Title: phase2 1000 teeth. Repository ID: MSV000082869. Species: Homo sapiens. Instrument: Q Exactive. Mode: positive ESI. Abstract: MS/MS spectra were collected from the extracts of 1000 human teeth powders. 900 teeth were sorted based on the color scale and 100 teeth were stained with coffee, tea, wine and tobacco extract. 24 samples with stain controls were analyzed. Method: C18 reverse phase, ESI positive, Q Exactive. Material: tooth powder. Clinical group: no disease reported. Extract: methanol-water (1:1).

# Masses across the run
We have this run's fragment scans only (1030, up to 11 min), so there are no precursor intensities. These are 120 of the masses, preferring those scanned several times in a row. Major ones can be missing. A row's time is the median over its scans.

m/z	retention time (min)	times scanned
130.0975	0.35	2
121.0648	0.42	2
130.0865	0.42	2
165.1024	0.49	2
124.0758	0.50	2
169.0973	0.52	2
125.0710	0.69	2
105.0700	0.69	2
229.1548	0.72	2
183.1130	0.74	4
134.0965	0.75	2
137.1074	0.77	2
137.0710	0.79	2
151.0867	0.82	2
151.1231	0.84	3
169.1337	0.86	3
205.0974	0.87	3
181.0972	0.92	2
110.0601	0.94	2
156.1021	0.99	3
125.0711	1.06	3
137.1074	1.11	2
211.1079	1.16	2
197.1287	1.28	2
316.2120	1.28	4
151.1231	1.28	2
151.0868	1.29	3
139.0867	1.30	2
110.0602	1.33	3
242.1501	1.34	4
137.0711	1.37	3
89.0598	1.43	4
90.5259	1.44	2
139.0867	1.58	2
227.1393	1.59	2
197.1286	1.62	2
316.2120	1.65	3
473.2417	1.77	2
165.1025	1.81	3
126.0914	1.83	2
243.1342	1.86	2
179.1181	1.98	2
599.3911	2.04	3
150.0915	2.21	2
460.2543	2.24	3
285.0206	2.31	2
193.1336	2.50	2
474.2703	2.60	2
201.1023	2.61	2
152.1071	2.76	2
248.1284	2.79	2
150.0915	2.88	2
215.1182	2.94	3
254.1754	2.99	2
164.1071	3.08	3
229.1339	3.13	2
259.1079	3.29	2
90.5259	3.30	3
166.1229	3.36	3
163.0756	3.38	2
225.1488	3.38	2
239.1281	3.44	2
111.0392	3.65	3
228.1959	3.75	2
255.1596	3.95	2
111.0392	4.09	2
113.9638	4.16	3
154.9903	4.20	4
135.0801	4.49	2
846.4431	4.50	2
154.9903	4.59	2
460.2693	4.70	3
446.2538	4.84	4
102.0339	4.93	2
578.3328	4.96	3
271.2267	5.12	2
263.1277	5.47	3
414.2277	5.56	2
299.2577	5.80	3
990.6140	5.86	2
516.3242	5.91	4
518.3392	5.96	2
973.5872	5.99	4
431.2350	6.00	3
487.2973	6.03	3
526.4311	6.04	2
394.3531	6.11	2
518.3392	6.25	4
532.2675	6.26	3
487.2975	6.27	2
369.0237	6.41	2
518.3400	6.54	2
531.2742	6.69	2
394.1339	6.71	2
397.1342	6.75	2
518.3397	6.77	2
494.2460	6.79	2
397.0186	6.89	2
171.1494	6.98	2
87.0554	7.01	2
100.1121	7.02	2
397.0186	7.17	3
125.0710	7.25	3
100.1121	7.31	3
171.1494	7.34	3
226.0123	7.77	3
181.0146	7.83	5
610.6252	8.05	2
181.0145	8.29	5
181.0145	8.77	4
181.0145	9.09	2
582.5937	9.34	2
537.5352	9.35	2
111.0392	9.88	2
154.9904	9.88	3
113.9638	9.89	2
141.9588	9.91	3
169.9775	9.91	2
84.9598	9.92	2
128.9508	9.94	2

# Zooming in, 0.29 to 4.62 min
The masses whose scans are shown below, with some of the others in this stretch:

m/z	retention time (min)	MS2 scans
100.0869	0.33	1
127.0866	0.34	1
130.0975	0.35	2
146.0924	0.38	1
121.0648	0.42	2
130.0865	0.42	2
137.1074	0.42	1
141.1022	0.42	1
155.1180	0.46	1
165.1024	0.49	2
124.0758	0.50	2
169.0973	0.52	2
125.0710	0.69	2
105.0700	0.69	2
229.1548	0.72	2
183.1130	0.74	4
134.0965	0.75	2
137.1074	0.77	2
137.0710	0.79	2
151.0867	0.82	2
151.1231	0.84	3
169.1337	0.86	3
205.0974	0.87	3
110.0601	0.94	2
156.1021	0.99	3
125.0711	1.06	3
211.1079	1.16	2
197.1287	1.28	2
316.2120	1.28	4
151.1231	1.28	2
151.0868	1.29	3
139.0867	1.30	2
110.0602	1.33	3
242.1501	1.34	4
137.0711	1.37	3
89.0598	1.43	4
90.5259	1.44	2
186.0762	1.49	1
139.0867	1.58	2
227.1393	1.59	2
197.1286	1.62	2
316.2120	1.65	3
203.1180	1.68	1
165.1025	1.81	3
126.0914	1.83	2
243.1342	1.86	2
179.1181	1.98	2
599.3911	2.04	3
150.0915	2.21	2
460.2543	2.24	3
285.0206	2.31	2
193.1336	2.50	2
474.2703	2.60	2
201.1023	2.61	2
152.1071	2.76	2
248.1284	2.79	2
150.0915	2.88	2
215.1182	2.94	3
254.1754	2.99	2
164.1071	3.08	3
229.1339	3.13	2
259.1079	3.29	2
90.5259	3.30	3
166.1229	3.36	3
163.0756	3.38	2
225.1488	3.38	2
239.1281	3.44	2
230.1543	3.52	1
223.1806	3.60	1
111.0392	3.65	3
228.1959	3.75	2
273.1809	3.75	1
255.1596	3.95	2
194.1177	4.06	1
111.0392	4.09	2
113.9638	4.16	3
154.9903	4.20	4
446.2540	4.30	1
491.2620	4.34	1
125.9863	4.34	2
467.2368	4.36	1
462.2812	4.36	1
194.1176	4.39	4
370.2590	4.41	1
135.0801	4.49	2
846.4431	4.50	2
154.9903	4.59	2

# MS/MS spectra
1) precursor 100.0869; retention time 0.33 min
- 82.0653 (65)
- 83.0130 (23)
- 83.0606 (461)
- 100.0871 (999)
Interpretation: Ion C4H10N3+, likely [M+H]+ of C4H9N3; structure open. (p = 0.92).
Fragment ions: 83.0606 C4H7N2+ (NH3 lost) | 100.0871 precursor

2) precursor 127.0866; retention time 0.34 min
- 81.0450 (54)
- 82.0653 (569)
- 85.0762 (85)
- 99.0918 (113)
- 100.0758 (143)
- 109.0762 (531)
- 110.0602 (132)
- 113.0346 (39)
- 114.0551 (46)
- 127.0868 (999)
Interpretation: Composition C6H11N2O+; not identified further. (p = 0.99).
Fragment ions: 81.0450 C4H5N2+ (C2H6O lost) | 82.0653 C5H8N+ (CH3NO lost) | 85.0762 C4H9N2+ (C2H2O lost) | 99.0918 C5H11N2+ (CO lost) | 100.0758 C5H10NO+ (HCN lost) | 109.0762 C6H9N2+ (H2O lost) | 110.0602 C6H8NO+ (NH3 lost) | 127.0868 precursor

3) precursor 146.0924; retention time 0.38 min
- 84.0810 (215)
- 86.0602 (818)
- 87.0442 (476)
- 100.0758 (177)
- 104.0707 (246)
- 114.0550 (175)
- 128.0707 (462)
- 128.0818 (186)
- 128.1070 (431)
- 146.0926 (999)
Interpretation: Ion C5H12N3O2+, likely [M+H]+ of C5H11N3O2; structure open. (p = 0.97).
Fragment ions: 86.0602 C4H8NO+ (CH4N2O lost) | 87.0442 C4H7O2+ (CH5N3 lost) | 104.0707 C4H10NO2+ (CH2N2 lost) | 128.0818 C5H10N3O+ (H2O lost) | 146.0926 precursor
Chance of each structure for C5H11N3O2 [M+H]+: 4-guanidinobutanoic acid, NC(N)=NCCCC(=O)O 0.49 | 4-(hydrazinylmethylideneamino)butanoic acid, NN=CNCCCC(=O)O 0.08 | not listed 0.43

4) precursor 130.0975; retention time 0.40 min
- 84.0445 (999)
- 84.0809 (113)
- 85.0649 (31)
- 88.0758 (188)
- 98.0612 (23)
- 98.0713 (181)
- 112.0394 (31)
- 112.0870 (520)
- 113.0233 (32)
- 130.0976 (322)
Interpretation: Composition C5H12N3O+; not identified further. (p = 1.00).
Fragment ions: 84.0445 C4H6NO+ (CH6N2 lost) | 88.0758 C4H10NO+ (CH2N2 lost) | 98.0713 C4H8N3+ (CH4O lost) | 112.0870 C5H10N3+ (H2O lost) | 130.0976 precursor
Chance of each structure for C5H11N3O [M+H]+: 2-hydroxypyrrolidine-1-carboximidamide, N=C(N)N1CCCC1O 0.06 | 4-guanidinobutanal, N=C(N)NCCCC=O 0.05 | not listed 0.89

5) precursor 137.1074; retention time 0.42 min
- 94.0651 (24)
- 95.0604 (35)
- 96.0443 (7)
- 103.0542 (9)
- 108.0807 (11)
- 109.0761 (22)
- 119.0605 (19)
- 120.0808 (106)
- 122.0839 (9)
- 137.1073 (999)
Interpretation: Composition C8H13N2+; not identified further. (p = 1.00).
Fragment ions: 94.0651 C6H8N+ (C2H5N lost) | 95.0604 C5H7N2+ (C3H6 lost) | 108.0807 C7H10N+ (CH3N lost) | 109.0761 C6H9N2+ (C2H4 lost) | 120.0808 C8H10N+ (NH3 lost) | 137.1073 precursor

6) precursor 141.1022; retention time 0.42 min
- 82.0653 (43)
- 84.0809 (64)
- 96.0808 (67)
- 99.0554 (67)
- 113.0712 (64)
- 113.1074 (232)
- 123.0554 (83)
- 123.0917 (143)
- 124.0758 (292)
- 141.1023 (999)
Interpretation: Composition C7H13N2O+; not identified further. (p = 0.99).
Fragment ions: 82.0653 C5H8N+ (C2H5NO lost) | 84.0809 C5H10N+ (C2H3NO lost) | 96.0808 C6H10N+ (CH3NO lost) | 99.0554 C4H7N2O+ (C3H6 lost) | 113.0712 C5H9N2O+ (C2H4 lost) | 113.1074 C6H13N2+ (CO lost) | 123.0917 C7H11N2+ (H2O lost) | 124.0758 C7H10NO+ (NH3 lost) | 141.1023 precursor

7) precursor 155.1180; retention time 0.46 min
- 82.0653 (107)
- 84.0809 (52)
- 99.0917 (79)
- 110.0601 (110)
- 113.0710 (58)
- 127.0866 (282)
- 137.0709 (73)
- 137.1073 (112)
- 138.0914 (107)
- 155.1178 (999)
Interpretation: Composition C8H15N2O+; not identified further. (p = 0.99).
Fragment ions: 82.0653 C5H8N+ (C3H7NO lost) | 84.0809 C5H10N+ (C3H5NO lost) | 99.0917 C5H11N2+ (C3H4O lost) | 110.0601 C6H8NO+ (C2H7N lost) | 113.0710 C5H9N2O+ (C3H6 lost) | 127.0866 C6H11N2O+ (C2H4 lost) | 137.1073 C8H13N2+ (H2O lost) | 138.0914 C8H12NO+ (NH3 lost) | 155.1178 precursor

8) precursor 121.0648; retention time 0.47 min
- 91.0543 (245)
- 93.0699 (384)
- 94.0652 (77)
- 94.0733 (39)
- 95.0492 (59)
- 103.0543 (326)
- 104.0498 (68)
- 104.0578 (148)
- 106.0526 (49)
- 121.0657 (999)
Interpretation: Composition C8H9O+; not identified further. This scan alone may not settle the call. (p = 0.98).
Fragment ions: 91.0543 C7H7+ (CH2O lost) | 93.0699 C7H9+ (CO lost) | 95.0492 C6H7O+ (C2H2 lost) | 103.0543 C8H7+ (H2O lost)

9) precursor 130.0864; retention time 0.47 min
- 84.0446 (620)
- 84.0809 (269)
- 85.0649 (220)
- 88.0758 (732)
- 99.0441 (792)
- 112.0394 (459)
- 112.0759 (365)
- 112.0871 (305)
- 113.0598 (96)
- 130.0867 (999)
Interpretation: Ion C6H12NO2+, likely [M+H]+ of C6H11NO2; structure open. (p = 0.89).
Fragment ions: 84.0446 C4H6NO+ (C2H6O lost) | 84.0809 C5H10N+ (CH2O2 lost) | 85.0649 C5H9O+ (CH3NO lost) | 88.0758 C4H10NO+ (C2H2O lost) | 99.0441 C5H7O2+ (CH5N lost) | 112.0759 C6H10NO+ (H2O lost) | 113.0598 C6H9O2+ (NH3 lost) | 130.0867 precursor

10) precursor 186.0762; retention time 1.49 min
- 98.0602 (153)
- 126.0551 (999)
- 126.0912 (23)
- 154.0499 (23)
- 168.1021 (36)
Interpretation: Ion C8H12NO4+, likely [M+H]+ of C8H11NO4; structure open. (p = 0.85).
Fragment ions: 98.0602 C5H8NO+ (C3H4O3 lost) | 126.0551 C6H8NO2+ (C2H4O2 lost)

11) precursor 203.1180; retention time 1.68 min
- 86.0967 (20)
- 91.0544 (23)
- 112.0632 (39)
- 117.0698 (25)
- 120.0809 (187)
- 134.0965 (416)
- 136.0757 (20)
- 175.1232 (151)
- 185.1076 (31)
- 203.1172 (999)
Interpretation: Composition C12H15N2O+; not identified further. (p = 0.99).
Fragment ions: 91.0544 C7H7+ | 117.0698 C9H9+ (C3H6N2O lost) | 120.0809 C8H10N+ (C4H5NO lost) | 134.0965 C9H12N+ (C3H3NO lost) | 136.0757 C8H10NO+ (C4H5N lost) | 175.1232 C11H15N2+ (CO lost) | 185.1076 C12H13N2+ (H2O lost) | 203.1172 precursor

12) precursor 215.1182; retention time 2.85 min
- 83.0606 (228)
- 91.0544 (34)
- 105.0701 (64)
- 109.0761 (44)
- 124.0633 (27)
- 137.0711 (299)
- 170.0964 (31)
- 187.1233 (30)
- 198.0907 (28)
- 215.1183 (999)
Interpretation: Ion C13H15N2O+, likely [M+H]+ of C13H14N2O; structure open. (p = 0.82).
Fragment ions: 83.0606 C4H7N2+ | 91.0544 C7H7+ | 105.0701 C8H9+ | 109.0761 C6H9N2+ | 137.0711 C7H9N2O+ (C6H6 lost) | 170.0964 C12H12N+ (CH3NO lost) | 187.1233 C12H15N2+ (CO lost) | 198.0907 C13H12NO+ (NH3 lost) | 215.1183 precursor

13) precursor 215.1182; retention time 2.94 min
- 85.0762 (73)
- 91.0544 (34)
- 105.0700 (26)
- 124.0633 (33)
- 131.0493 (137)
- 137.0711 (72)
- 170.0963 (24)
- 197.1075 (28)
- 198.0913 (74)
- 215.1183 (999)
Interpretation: Ion C13H15N2O+, likely [M+H]+ of C13H14N2O; structure open. (p = 0.84).
Fragment ions: 85.0762 C4H9N2+ | 91.0544 C7H7+ | 105.0700 C8H9+ | 124.0633 C6H8N2O+• | 131.0493 C9H7O+ (C4H8N2 lost) | 137.0711 C7H9N2O+ (C6H6 lost) | 170.0963 C12H12N+ (CH3NO lost) | 197.1075 C13H13N2+ (H2O lost) | 198.0913 C13H12NO+ (NH3 lost) | 215.1183 precursor

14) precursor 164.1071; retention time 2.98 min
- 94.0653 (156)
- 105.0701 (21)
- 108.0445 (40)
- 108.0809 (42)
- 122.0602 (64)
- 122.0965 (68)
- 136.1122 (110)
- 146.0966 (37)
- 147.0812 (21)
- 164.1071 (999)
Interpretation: Ion C10H14NO+, likely [M+H]+ of C10H13NO; structure open. (p = 0.75).
Fragment ions: 94.0653 C6H8N+ (C4H6O lost) | 105.0701 C8H9+ (C2H5NO lost) | 108.0445 C6H6NO+ (C4H8 lost) | 108.0809 C7H10N+ (C3H4O lost) | 122.0602 C7H8NO+ (C3H6 lost) | 122.0965 C8H12N+ (C2H2O lost) | 136.1122 C9H14N+ (CO lost) | 146.0966 C10H12N+ (H2O lost) | 147.0812 C10H11O+ (NH3 lost) | 164.1071 precursor

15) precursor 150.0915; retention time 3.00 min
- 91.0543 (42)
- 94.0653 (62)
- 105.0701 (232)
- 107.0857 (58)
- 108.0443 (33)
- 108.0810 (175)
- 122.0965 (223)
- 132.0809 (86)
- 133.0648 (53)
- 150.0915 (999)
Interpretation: Composition C9H12NO+; not identified further. (p = 1.00).
Fragment ions: 91.0543 C7H7+ (C2H5NO lost) | 94.0653 C6H8N+ (C3H4O lost) | 105.0701 C8H9+ (CH3NO lost) | 107.0857 C8H11+ (HNCO lost) | 108.0443 C6H6NO+ (C3H6 lost) | 108.0810 C7H10N+ (C2H2O lost) | 122.0965 C8H12N+ (CO lost) | 132.0809 C9H10N+ (H2O lost) | 133.0648 C9H9O+ (NH3 lost) | 150.0915 precursor

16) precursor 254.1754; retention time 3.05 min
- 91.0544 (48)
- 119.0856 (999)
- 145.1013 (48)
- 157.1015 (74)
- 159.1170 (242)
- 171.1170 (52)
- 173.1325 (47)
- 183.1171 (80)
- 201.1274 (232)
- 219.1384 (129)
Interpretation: Ion C14H24NO3+, likely [M+NH4]+ of C14H20O3; structure open. (p = 0.96).
Fragment ions: 91.0544 C7H7+ | 119.0856 C9H11+ | 145.1013 C11H13+ | 157.1015 C12H13+ | 159.1170 C12H15+ | 171.1170 C13H15+ | 173.1325 C13H17+ | 183.1171 C14H15+ | 201.1274 C14H17O+ (2 H2O + NH3 lost) | 219.1384 C14H19O2+ (H2O + NH3 lost)

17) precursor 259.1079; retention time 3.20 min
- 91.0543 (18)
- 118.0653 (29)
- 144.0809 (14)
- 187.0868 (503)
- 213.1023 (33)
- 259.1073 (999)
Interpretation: Best ion formula, uncertain: C14H15N2O3+. (p = 0.77).
Fragment ions: 118.0653 C8H8N+ | 187.0868 C11H11N2O+ (C3H4O2 lost) | 213.1023 C13H13N2O+ (CH2O2 lost) | 259.1073 precursor

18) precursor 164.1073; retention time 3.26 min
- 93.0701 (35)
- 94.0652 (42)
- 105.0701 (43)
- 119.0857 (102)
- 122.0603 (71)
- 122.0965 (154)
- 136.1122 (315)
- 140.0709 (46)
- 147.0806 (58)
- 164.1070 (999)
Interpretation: Ion C10H14NO+, likely [M+H]+ of C10H13NO; structure open. (p = 0.75).
Fragment ions: 93.0701 C7H9+ (C3H5NO lost) | 94.0652 C6H8N+ (C4H6O lost) | 105.0701 C8H9+ (C2H5NO lost) | 119.0857 C9H11+ (CH3NO lost) | 122.0603 C7H8NO+ (C3H6 lost) | 122.0965 C8H12N+ (C2H2O lost) | 136.1122 C9H14N+ (CO lost) | 147.0806 C10H11O+ (NH3 lost) | 164.1070 precursor

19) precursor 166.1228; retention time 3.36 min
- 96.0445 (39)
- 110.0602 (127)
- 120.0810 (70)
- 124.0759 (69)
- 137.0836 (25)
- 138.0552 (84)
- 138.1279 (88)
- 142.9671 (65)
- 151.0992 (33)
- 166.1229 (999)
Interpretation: Composition C10H16NO+; not identified further. (p = 0.99).
Fragment ions: 96.0445 C5H6NO+ (C5H10 lost) | 110.0602 C6H8NO+ (C4H8 lost) | 120.0810 C8H10N+ (C2H6O lost) | 124.0759 C7H10NO+ (C3H6 lost) | 137.0836 C8H11NO+• | 138.1279 C9H16N+ (CO lost) | 151.0992 C9H13NO+• | 166.1229 precursor

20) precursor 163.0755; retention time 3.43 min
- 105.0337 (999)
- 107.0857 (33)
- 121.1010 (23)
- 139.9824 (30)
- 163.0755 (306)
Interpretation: Composition C10H11O2+; not identified further. (p = 1.00).
Fragment ions: 105.0337 C7H5O+ (C3H6O lost) | 163.0755 precursor
Chance of each structure for C10H10O2 [M+H]+: Allyl benzoate, C=CCOC(=O)c1ccccc1 0.13 | Benzoylacetone, CC(=O)CC(=O)c1ccccc1 0.10 | cyclopropyl benzoate, O=C(OC1CC1)c1ccccc1 0.06 | not listed 0.71

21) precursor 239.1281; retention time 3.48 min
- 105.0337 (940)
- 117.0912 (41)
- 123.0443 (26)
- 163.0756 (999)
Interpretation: Ion C13H19O4+, likely [M+H]+ of C13H18O4; structure open. (p = 0.98). Likely class: Benzene and substituted derivatives.
Fragment ions: 105.0337 C7H5O+ | 117.0912 C6H13O2+ | 163.0756 C10H11O2+ (C3H8O2 lost)

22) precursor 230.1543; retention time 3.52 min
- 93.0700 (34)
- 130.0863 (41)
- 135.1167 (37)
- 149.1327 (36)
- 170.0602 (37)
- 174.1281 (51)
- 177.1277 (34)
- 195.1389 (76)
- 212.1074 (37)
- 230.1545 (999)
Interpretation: By mass alone: 174.1281 C12H16N+, 149.1327 C11H17+, 135.1167 C10H15+, 93.0700 C7H9+.

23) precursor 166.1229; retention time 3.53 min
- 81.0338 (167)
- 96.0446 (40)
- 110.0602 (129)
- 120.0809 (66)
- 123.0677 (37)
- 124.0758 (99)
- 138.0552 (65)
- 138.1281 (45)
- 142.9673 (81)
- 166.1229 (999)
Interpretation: Composition C10H16NO+; not identified further. (p = 0.94).
Fragment ions: 81.0338 C5H5O+ (C5H11N lost) | 96.0446 C5H6NO+ (C5H10 lost) | 110.0602 C6H8NO+ (C4H8 lost) | 120.0809 C8H10N+ (C2H6O lost) | 123.0677 C7H9NO+• | 124.0758 C7H10NO+ (C3H6 lost) | 138.1281 C9H16N+ (CO lost) | 166.1229 precursor

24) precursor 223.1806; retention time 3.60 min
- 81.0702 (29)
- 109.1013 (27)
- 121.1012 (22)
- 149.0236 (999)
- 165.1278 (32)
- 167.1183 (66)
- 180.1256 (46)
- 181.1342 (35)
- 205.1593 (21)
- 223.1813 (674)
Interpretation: Best ion formula, uncertain: C13H23N2O+. This ion alone may not settle the call. Some main peaks are unassigned, so the spectrum may be mixed.

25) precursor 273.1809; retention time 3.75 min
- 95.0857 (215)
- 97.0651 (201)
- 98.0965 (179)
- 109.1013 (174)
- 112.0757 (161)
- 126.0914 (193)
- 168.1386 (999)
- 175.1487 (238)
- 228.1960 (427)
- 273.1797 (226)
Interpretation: Ion C13H25N2O4+, likely [M+H]+ of C13H24N2O4; structure open. This scan alone may not settle the call. (p = 0.90).
Fragment ions: 95.0857 C7H11+ | 97.0651 C6H9O+ | 98.0965 C6H12N+ | 109.1013 C8H13+ | 112.0757 C6H10NO+ | 126.0914 C7H12NO+ | 168.1386 C10H18NO+ | 273.1797 precursor

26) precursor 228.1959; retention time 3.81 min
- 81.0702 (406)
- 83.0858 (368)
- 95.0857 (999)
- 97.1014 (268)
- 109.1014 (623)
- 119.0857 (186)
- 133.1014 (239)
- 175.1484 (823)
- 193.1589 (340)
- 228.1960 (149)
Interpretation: Composition C13H26NO2+; not identified further. (p = 1.00). Likely class: Fatty Acyls.
Fragment ions: 81.0702 C6H9+ | 83.0858 C6H11+ | 95.0857 C7H11+ | 97.1014 C7H13+ | 109.1014 C8H13+ | 119.0857 C9H11+ | 133.1014 C10H13+ | 175.1484 C13H19+ (2 H2O + NH3 lost) | 193.1589 C13H21O+ (H2O + NH3 lost) | 228.1960 precursor

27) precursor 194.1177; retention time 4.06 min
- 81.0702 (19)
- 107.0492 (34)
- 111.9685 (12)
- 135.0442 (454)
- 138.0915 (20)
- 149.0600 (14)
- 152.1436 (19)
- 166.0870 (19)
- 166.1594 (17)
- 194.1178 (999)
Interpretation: Composition C11H16NO2+; not identified further. (p = 0.99).
Fragment ions: 81.0702 C6H9+ | 107.0492 C7H7O+ (C4H9NO lost) | 135.0442 C8H7O2+ (C3H9N lost) | 138.0915 C8H12NO+ (C3H4O lost) | 166.0870 C9H12NO2+ (C2H4 lost) | 194.1178 precursor

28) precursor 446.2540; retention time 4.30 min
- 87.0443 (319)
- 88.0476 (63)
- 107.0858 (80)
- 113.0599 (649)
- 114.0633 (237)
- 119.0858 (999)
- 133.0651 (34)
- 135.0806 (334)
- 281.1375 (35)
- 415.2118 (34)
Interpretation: Best ion formula, uncertain: C25H36NO6+. (p = 0.68).
Fragment ions: 87.0443 C4H7O2+ | 107.0858 C8H11+ | 113.0599 C6H9O2+ | 119.0858 C9H11+ | 135.0806 C9H11O+
Chance of each structure for C25H32O6 [M+NH4]+: Cc1ccc(C2OC3COC(c4ccc(C(C)C)cc4)OC3C(C(O)CO)O2)cc1C 0.06 | Cc1ccc(C2OCC3OC(c4ccc(C(C)C)cc4)OC(C(O)CO)C3O2)cc1C 0.05 | not listed 0.89

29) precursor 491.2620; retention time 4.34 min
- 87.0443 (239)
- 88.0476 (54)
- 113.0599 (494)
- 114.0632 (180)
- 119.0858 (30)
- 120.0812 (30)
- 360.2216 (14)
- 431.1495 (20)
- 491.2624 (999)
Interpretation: By mass alone: 120.0812 C8H10N+, 119.0858 C9H11+, 113.0599 C6H9O2+, 87.0443 C4H7O2+.

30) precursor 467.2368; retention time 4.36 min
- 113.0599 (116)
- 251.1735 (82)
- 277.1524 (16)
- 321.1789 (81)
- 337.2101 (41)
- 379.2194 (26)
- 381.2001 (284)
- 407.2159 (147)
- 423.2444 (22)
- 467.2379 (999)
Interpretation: Ion C21H36N2NaO8+, likely [M+Na]+ of C21H36N2O8; structure open. (p = 0.84). Likely class: Carboxylic acids and derivatives.
Fragment ions: 113.0599 C6H9O2+ | 251.1735 C12H24N2NaO2+ | 277.1524 C13H22N2NaO3+ | 321.1789 C15H26N2NaO4+ | 337.2101 C16H30N2NaO4+ | 379.2194 C18H32N2NaO5+ (C3H4O3 lost) | 381.2001 C17H30N2NaO6+ (C4H6O2 lost) | 407.2159 C19H32N2NaO6+ (C2H4O2 lost) | 467.2379 precursor

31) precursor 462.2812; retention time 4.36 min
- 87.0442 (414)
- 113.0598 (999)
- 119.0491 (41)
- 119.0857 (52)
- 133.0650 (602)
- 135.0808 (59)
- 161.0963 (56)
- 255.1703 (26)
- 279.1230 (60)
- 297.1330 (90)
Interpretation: Comes out with scan 30, and together they fit one molecule, C21H36N2O8, as [M+Na]+ there and [M+NH4]+ here. So this ion is probably C21H40N3O8+.
Fragment ions: 87.0442 C4H7O2+ | 113.0598 C6H9O2+ | 119.0491 C8H7O+ | 119.0857 C9H11+ | 133.0650 C9H9O+ | 135.0808 C9H11O+ | 161.0963 C11H13O+

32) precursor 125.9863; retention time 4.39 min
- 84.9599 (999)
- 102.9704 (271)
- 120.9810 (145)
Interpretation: Probably not a sample metabolite as such: calcium adduct ion, CaC3H4NO2+. (p = 0.65)

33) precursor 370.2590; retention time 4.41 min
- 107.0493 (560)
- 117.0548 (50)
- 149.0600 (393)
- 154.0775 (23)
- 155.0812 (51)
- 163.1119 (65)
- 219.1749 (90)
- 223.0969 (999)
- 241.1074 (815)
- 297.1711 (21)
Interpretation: Composition C20H36NO5+; not identified further. (p = 0.98).
Fragment ions: 107.0493 C7H7O+ | 117.0548 C5H9O3+ | 149.0600 C9H9O2+ | 163.1119 C11H15O+ | 219.1749 C15H23O+ | 241.1074 C12H17O5+

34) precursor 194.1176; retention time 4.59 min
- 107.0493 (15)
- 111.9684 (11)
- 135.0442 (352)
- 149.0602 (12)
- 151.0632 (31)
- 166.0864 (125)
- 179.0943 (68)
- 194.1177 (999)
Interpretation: Composition C11H16NO2+; not identified further. (p = 1.00).
Fragment ions: 107.0493 C7H7O+ (C4H9NO lost) | 135.0442 C8H7O2+ (C3H9N lost) | 166.0864 C9H12NO2+ (C2H4 lost) | 179.0943 C10H13NO2+• | 194.1177 precursor
Chance of each structure: Ethyl 4-(dimethylamino)benzoate, CCOC(=O)c1ccc(N(C)C)cc1 as [M+H]+ 0.24 | 2-ethoxy-4-[1-hydroxy-2-(methylamino)ethyl]phenol, CCOc1cc(C(O)CNC)ccc1O as [M+H-H2O]+ 0.07 | not listed 0.69

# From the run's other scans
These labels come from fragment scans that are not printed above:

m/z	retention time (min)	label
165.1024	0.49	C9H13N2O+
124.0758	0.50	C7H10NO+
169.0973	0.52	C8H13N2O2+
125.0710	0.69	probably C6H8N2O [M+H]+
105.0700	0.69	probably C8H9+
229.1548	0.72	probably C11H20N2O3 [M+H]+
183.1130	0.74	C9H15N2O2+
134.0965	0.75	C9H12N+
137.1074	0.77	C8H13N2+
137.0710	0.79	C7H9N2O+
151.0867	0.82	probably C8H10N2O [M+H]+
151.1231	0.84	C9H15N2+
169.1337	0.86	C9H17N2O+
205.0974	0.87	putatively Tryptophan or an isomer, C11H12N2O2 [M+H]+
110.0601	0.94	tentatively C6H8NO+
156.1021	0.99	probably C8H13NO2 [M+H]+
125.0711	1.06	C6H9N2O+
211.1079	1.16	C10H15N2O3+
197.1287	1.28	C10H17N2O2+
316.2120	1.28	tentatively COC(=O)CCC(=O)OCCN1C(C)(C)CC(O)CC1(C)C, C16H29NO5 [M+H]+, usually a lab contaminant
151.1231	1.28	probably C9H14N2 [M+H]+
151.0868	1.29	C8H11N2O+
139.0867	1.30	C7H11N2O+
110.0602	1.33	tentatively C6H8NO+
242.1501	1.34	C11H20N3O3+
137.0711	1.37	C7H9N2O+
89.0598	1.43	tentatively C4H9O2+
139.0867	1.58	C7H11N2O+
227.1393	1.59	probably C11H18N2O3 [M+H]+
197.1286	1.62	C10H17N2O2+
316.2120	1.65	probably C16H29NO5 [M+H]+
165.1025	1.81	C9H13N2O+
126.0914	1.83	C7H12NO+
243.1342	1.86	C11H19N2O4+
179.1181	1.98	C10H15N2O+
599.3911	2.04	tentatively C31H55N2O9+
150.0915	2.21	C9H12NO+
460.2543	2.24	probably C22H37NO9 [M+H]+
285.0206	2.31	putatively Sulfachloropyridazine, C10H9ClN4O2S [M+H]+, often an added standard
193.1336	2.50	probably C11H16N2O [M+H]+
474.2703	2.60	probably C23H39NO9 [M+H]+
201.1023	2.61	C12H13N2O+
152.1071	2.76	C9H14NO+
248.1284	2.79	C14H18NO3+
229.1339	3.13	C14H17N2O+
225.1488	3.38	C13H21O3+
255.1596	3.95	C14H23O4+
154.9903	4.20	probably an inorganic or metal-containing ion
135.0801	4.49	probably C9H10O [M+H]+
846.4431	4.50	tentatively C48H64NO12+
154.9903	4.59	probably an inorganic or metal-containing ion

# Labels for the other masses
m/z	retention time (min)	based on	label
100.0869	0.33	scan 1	probably C4H9N3 [M+H]+
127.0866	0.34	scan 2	C6H11N2O+
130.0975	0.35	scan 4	C5H12N3O+
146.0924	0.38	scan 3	probably C5H11N3O2 [M+H]+
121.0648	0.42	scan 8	probably C8H9O+
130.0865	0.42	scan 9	probably C6H11NO2 [M+H]+
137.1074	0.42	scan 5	C8H13N2+
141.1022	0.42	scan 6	C7H13N2O+
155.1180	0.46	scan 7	C8H15N2O+
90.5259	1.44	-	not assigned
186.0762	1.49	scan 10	probably C8H11NO4 [M+H]+
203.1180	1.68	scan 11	C12H15N2O+
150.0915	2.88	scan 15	C9H12NO+
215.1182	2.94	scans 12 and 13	probably C13H14N2O [M+H]+
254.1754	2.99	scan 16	probably C14H20O3 [M+NH4]+
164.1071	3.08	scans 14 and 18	probably C10H13NO [M+H]+
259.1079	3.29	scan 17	tentatively C14H15N2O3+
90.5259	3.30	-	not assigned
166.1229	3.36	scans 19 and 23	C10H16NO+
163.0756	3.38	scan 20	C10H11O2+
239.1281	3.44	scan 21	probably C13H18O4 [M+H]+
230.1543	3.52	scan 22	not assigned
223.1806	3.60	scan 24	tentatively C13H23N2O+ (the spectrum may be mixed)
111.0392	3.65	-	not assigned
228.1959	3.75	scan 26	C13H26NO2+
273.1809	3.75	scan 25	probably C13H24N2O4 [M+H]+
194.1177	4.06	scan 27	C11H16NO2+
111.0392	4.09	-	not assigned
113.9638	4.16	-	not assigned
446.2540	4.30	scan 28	tentatively C25H36NO6+
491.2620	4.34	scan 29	not assigned
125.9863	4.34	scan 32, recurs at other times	probably a calcium adduct ion (perhaps background, or a peak's tail)
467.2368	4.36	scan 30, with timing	probably [M+Na]+ of the molecule that gives 462.2812 (C21H36N2O8)
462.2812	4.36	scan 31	probably C21H36N2O8 [M+NH4]+
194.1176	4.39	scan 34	C11H16NO2+
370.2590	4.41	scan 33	C20H36NO5+

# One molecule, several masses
- At 4.36 min, 2 masses probably come from one molecule, C21H36N2O8: 462.2812 [M+NH4]+ and 467.2368 [M+Na]+.